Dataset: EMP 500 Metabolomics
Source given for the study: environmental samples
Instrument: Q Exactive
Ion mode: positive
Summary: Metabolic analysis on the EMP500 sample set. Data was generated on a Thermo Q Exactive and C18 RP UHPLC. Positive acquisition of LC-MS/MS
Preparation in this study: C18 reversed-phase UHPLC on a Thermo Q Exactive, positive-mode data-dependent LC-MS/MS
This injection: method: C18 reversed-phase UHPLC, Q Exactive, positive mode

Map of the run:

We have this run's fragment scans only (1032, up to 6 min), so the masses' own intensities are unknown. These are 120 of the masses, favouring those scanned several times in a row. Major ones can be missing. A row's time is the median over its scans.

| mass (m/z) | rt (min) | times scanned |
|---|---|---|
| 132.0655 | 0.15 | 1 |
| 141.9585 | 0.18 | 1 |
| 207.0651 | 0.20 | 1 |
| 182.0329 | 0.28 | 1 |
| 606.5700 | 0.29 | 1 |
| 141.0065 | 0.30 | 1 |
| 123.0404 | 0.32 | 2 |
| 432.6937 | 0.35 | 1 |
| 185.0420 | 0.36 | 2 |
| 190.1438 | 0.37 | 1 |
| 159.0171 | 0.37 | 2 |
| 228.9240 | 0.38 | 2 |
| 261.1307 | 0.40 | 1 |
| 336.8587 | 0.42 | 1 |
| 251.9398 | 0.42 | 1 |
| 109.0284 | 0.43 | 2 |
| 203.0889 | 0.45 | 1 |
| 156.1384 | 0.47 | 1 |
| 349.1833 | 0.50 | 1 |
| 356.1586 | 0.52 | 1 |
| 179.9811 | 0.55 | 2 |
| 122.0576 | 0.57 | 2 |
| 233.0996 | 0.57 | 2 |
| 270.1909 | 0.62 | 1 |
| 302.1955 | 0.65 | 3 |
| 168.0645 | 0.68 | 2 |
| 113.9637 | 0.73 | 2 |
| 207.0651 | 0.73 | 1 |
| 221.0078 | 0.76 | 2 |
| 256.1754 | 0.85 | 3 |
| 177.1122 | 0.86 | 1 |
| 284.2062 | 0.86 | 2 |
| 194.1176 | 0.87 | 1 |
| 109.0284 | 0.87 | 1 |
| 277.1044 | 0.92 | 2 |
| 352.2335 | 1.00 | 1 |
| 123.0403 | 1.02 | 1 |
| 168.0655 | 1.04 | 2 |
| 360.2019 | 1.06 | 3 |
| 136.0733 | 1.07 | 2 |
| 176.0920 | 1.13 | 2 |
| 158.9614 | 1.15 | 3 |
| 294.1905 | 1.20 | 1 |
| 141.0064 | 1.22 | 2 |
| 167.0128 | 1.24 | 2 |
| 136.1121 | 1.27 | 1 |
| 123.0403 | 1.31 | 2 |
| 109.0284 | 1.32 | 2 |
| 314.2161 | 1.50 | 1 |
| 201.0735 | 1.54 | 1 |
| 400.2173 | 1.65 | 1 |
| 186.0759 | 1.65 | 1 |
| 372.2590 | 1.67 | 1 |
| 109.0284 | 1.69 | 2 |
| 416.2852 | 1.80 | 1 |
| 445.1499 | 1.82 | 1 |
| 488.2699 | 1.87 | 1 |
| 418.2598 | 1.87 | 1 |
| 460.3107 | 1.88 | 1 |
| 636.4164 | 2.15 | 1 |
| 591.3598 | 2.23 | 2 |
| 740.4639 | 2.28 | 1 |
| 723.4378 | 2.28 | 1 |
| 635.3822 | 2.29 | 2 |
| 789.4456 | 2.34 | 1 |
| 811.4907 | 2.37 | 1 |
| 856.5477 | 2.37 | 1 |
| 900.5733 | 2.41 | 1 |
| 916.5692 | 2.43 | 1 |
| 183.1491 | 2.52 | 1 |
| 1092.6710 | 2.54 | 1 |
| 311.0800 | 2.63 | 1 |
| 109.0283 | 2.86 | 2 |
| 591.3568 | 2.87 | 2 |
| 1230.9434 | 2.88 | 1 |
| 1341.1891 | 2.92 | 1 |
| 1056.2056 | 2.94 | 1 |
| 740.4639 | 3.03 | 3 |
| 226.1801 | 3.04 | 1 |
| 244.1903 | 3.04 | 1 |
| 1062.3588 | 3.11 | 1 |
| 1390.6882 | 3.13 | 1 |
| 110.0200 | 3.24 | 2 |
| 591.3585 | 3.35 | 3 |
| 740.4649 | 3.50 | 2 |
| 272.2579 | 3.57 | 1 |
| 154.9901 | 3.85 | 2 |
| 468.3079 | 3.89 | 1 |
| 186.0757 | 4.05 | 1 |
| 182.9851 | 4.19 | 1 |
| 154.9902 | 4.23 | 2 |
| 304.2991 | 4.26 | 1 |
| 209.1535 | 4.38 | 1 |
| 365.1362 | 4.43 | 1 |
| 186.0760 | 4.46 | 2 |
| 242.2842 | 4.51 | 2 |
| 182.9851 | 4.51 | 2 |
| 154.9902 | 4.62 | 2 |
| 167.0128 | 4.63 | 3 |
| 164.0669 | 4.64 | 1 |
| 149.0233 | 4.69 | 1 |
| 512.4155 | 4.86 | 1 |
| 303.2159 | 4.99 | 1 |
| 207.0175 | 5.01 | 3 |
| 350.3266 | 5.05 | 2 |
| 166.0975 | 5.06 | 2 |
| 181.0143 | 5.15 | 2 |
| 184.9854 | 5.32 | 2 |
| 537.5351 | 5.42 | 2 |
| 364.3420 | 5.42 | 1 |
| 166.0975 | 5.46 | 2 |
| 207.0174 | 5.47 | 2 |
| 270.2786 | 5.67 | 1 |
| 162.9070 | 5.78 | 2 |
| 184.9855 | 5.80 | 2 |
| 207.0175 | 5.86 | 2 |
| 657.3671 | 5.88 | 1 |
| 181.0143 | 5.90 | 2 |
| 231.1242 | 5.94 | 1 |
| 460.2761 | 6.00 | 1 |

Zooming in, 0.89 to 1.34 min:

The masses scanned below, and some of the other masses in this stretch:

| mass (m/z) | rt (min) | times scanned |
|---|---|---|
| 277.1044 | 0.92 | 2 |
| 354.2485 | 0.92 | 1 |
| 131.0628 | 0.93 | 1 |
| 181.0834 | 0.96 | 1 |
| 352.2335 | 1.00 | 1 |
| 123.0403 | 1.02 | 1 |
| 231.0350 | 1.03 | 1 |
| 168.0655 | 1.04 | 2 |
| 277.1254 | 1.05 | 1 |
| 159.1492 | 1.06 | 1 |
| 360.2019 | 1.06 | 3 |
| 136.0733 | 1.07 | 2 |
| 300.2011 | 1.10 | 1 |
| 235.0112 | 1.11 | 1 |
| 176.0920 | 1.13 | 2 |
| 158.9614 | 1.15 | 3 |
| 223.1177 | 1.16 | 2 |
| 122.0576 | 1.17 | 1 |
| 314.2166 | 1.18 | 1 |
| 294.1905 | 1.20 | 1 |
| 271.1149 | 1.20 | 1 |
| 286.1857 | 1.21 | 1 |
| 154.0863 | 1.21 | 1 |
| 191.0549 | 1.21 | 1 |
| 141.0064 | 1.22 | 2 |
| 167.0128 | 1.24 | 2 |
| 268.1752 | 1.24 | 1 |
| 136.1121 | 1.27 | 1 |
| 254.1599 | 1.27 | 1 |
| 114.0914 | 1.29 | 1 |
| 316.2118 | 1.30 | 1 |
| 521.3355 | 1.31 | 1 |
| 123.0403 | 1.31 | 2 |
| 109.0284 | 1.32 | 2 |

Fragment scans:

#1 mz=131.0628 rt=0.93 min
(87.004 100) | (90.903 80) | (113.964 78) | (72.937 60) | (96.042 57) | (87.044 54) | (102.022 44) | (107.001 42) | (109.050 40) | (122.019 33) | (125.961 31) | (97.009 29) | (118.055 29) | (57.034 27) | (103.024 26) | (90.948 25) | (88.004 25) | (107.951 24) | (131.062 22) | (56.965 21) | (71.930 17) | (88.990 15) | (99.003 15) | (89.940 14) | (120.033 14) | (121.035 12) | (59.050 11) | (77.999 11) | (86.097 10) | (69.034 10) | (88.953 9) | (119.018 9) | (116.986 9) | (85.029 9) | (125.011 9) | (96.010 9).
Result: Unassigned.

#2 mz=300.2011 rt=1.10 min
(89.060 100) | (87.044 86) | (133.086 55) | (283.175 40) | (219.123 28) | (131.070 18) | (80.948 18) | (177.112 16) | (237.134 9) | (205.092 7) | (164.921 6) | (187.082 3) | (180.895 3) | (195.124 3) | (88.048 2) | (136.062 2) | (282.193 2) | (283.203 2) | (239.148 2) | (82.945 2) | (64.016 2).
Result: [M+NH4]+ of C12H26O7, probably Hexaethylene glycol, OCCOCCOCCOCCOCCOCCO. Likely class: Organooxygen compounds.
Assigned peaks:
- 87.044 = C4H7O2+
- 89.060 = C4H9O2+
- 131.070 = C6H11O3+
- 219.123 = C10H19O5+
- 237.134 = C10H21O6+
- 283.175 = C12H27O7+ (loss of NH3)
Structure candidates for C12H26O7 [M+NH4]+, most likely first:
- Hexaethylene glycol, OCCOCCOCCOCCOCCOCCO, p=0.81
- not listed, p=0.19

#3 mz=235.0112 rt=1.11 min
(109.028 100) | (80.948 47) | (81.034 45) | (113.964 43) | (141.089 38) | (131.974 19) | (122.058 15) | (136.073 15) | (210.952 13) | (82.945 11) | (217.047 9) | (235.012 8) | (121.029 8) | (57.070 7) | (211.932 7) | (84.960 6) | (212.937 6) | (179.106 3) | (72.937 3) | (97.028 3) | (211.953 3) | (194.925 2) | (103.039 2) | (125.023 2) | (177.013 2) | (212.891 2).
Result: Fragments with one fitting formula: 81.034 C5H5O+.

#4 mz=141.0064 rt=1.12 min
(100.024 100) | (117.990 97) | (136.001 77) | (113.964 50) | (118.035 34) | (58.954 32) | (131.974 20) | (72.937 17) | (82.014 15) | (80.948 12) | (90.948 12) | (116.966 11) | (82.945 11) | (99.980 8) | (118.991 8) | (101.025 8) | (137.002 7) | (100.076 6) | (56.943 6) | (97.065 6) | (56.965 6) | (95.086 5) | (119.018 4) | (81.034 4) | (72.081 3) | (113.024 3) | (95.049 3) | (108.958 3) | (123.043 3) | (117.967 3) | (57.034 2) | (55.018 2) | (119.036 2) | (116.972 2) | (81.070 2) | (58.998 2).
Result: No annotation.

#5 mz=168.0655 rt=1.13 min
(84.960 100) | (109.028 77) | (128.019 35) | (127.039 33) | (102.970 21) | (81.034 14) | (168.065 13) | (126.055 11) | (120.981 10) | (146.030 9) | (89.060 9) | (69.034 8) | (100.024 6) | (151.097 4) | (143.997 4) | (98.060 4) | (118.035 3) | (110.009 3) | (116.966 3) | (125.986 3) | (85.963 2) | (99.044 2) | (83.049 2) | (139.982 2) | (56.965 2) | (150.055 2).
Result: The ion is C8H10NO3+. Much of the strong signal is not assigned to this ion.

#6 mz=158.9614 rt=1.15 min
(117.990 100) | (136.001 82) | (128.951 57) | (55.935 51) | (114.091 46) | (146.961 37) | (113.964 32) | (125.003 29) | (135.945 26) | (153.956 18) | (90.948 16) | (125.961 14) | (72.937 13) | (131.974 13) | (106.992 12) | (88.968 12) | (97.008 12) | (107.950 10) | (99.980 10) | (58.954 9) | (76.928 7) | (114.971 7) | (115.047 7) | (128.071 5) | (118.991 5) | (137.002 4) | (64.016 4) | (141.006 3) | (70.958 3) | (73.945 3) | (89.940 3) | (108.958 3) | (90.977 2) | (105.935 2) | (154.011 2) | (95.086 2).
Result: Reads as salt cluster ion.

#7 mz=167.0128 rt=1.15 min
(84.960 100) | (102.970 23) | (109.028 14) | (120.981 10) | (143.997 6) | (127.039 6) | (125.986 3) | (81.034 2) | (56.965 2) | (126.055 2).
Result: Probably not a sample metabolite as such: calcium adduct ion, CaC5H7N2O2+.

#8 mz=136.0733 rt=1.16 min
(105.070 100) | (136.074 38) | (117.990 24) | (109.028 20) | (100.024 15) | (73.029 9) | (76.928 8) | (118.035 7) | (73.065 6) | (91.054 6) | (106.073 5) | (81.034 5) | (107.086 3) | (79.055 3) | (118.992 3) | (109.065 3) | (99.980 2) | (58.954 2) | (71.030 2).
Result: The ion is C6H11NNaO+. This ion alone may not settle the call. Much of the strong signal is not assigned to this ion.

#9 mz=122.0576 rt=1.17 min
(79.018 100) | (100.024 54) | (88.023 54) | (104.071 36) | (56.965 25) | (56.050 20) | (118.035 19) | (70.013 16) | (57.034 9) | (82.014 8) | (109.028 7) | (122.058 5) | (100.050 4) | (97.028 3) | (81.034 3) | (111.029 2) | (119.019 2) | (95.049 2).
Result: Fragments with one fitting formula: 57.034 C3H5O+, 56.050 C3H6N+.

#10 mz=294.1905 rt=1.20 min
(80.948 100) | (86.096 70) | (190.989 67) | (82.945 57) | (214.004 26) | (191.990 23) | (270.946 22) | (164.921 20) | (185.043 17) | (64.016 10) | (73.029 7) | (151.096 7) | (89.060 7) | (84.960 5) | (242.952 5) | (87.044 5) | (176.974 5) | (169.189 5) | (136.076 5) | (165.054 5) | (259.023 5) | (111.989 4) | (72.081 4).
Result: Fragments with one fitting formula: 89.060 C4H9O2+, 87.044 C4H7O2+, 86.096 C5H12N+, 73.029 C3H5O2+.

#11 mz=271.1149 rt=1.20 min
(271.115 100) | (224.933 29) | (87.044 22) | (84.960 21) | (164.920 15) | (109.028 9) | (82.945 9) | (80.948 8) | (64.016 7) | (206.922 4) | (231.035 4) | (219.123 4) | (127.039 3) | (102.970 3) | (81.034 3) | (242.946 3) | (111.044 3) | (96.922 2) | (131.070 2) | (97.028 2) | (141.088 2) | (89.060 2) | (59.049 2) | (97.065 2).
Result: Fragments with one fitting formula: 131.070 C6H11O3+, 97.065 C6H9O+, 89.060 C4H9O2+, 87.044 C4H7O2+, 81.034 C5H5O+, 59.049 C3H7O+.

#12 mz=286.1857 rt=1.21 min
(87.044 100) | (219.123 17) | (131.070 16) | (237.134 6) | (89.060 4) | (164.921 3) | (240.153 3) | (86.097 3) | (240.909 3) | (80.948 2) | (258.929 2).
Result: Ion C11H28NO7+, likely [M+NH4]+ of C11H24O7; structure open.
Assigned peaks:
- 87.044 = C4H7O2+
- 131.070 = C6H11O3+
- 219.123 = C10H19O5+
- 237.134 = C10H21O6+
Structure candidates for C11H24O7 [M+NH4]+, most likely first:
- COC(O)COCCOCCOCCOCCO, p=0.15
- not listed, p=0.85

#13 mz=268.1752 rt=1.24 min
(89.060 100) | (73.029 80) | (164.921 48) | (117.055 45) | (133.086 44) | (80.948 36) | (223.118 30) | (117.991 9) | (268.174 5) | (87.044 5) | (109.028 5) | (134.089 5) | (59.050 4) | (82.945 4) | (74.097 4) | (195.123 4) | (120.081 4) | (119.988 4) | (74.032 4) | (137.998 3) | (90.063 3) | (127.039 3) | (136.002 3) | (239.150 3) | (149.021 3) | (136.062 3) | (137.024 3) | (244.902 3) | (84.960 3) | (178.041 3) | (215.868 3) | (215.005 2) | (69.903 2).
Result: Ion C11H26NO6+, likely [M+NH4]+ of C11H22O6; structure open.
Assigned peaks:
- 59.050 = C3H7O+
- 73.029 = C3H5O2+
- 87.044 = C4H7O2+
- 89.060 = C4H9O2+
- 109.028 = C6H5O2+
- 117.055 = C5H9O3+
- 223.118 = C9H19O6+ (loss of C2H7N)
- 268.174 = C11H26NO6+ (precursor)

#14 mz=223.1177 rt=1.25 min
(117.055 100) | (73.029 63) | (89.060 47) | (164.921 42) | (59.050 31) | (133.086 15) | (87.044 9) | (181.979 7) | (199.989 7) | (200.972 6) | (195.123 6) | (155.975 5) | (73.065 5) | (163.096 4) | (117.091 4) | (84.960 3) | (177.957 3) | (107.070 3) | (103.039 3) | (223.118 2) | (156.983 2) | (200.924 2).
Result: [M+H]+ of C9H18O6, probably 2-[2-[2-(2-hydroxyethoxy)ethoxy]ethoxy]ethyl formate, O=COCCOCCOCCOCCO.
Assigned peaks:
- 59.050 = C3H7O+
- 73.029 = C3H5O2+
- 73.065 = C4H9O+
- 87.044 = C4H7O2+
- 89.060 = C4H9O2+
- 117.055 = C5H9O3+
- 163.096 = C7H15O4+ (loss of C2H4O2)
- 195.123 = C8H19O5+ (loss of CO)
- 223.118 = C9H19O6+ (precursor)
Structure candidates for C9H18O6 [M+H]+, most likely first:
- 2-[2-[2-(2-hydroxyethoxy)ethoxy]ethoxy]ethyl formate, O=COCCOCCOCCOCCO, p=0.71
- not listed, p=0.29

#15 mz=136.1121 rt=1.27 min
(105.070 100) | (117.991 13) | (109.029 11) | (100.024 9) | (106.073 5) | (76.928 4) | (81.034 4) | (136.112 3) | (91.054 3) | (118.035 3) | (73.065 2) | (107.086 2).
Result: Best ion formula, uncertain: C9H14N+. The call may need more than this one scan.
Assigned peaks:
- 105.070 = C8H9+ (loss of CH5N)
- 136.112 = C9H14N+ (precursor)

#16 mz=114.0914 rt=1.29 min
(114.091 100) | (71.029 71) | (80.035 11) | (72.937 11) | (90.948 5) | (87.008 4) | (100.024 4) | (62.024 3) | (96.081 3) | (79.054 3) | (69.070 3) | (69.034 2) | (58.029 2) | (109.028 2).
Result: Best ion formula, uncertain: C6H12NO+.

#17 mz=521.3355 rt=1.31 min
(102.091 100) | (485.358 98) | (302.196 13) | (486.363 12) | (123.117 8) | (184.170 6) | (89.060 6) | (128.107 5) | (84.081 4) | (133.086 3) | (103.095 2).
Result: Precursor loses HCl to 485.358. Fragments with one fitting formula: 123.117 C9H15+, 102.091 C5H12NO+, 89.060 C4H9O2+.

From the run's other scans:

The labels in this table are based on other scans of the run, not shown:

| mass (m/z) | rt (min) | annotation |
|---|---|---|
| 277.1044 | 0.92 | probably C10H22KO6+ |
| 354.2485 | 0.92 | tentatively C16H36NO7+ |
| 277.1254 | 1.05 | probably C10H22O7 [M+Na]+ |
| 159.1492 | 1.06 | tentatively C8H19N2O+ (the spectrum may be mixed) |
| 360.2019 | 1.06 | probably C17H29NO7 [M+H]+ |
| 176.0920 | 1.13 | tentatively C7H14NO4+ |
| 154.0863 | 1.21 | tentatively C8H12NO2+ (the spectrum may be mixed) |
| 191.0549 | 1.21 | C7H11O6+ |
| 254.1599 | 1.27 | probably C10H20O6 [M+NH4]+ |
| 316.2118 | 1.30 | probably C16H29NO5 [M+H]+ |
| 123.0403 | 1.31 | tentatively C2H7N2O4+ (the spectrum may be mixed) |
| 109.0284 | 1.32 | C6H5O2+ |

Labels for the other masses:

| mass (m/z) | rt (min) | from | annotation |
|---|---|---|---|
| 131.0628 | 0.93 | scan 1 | not assigned |
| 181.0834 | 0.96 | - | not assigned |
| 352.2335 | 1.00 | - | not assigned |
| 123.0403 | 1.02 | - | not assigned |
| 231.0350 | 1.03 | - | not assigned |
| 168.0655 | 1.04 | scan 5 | probably C8H10NO3+ (the spectrum may be mixed) |
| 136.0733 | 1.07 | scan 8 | probably C6H11NNaO+ (the spectrum may be mixed) |
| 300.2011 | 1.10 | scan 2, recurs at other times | likely Hexaethylene glycol, C12H26O7 [M+NH4]+, usually a lab contaminant (perhaps background, or a peak's tail) |
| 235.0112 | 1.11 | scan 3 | not assigned |
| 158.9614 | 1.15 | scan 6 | probably a salt cluster ion |
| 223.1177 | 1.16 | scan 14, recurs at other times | likely 2-[2-[2-(2-hydroxyethoxy)ethoxy]ethoxy]ethyl formate, C9H18O6 [M+H]+, usually a lab contaminant (perhaps background, or a peak's tail) |
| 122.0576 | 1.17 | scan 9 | not assigned |
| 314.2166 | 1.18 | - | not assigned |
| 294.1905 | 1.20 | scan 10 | not assigned |
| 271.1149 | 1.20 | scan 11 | not assigned |
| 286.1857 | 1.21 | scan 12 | probably C11H24O7 [M+NH4]+ |
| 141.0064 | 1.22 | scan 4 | not assigned |
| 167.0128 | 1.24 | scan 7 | probably a calcium adduct ion |
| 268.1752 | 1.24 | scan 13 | probably C11H22O6 [M+NH4]+ |
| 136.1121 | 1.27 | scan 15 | tentatively C9H14N+ |
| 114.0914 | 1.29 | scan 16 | tentatively C6H12NO+ |
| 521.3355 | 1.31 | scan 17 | not assigned |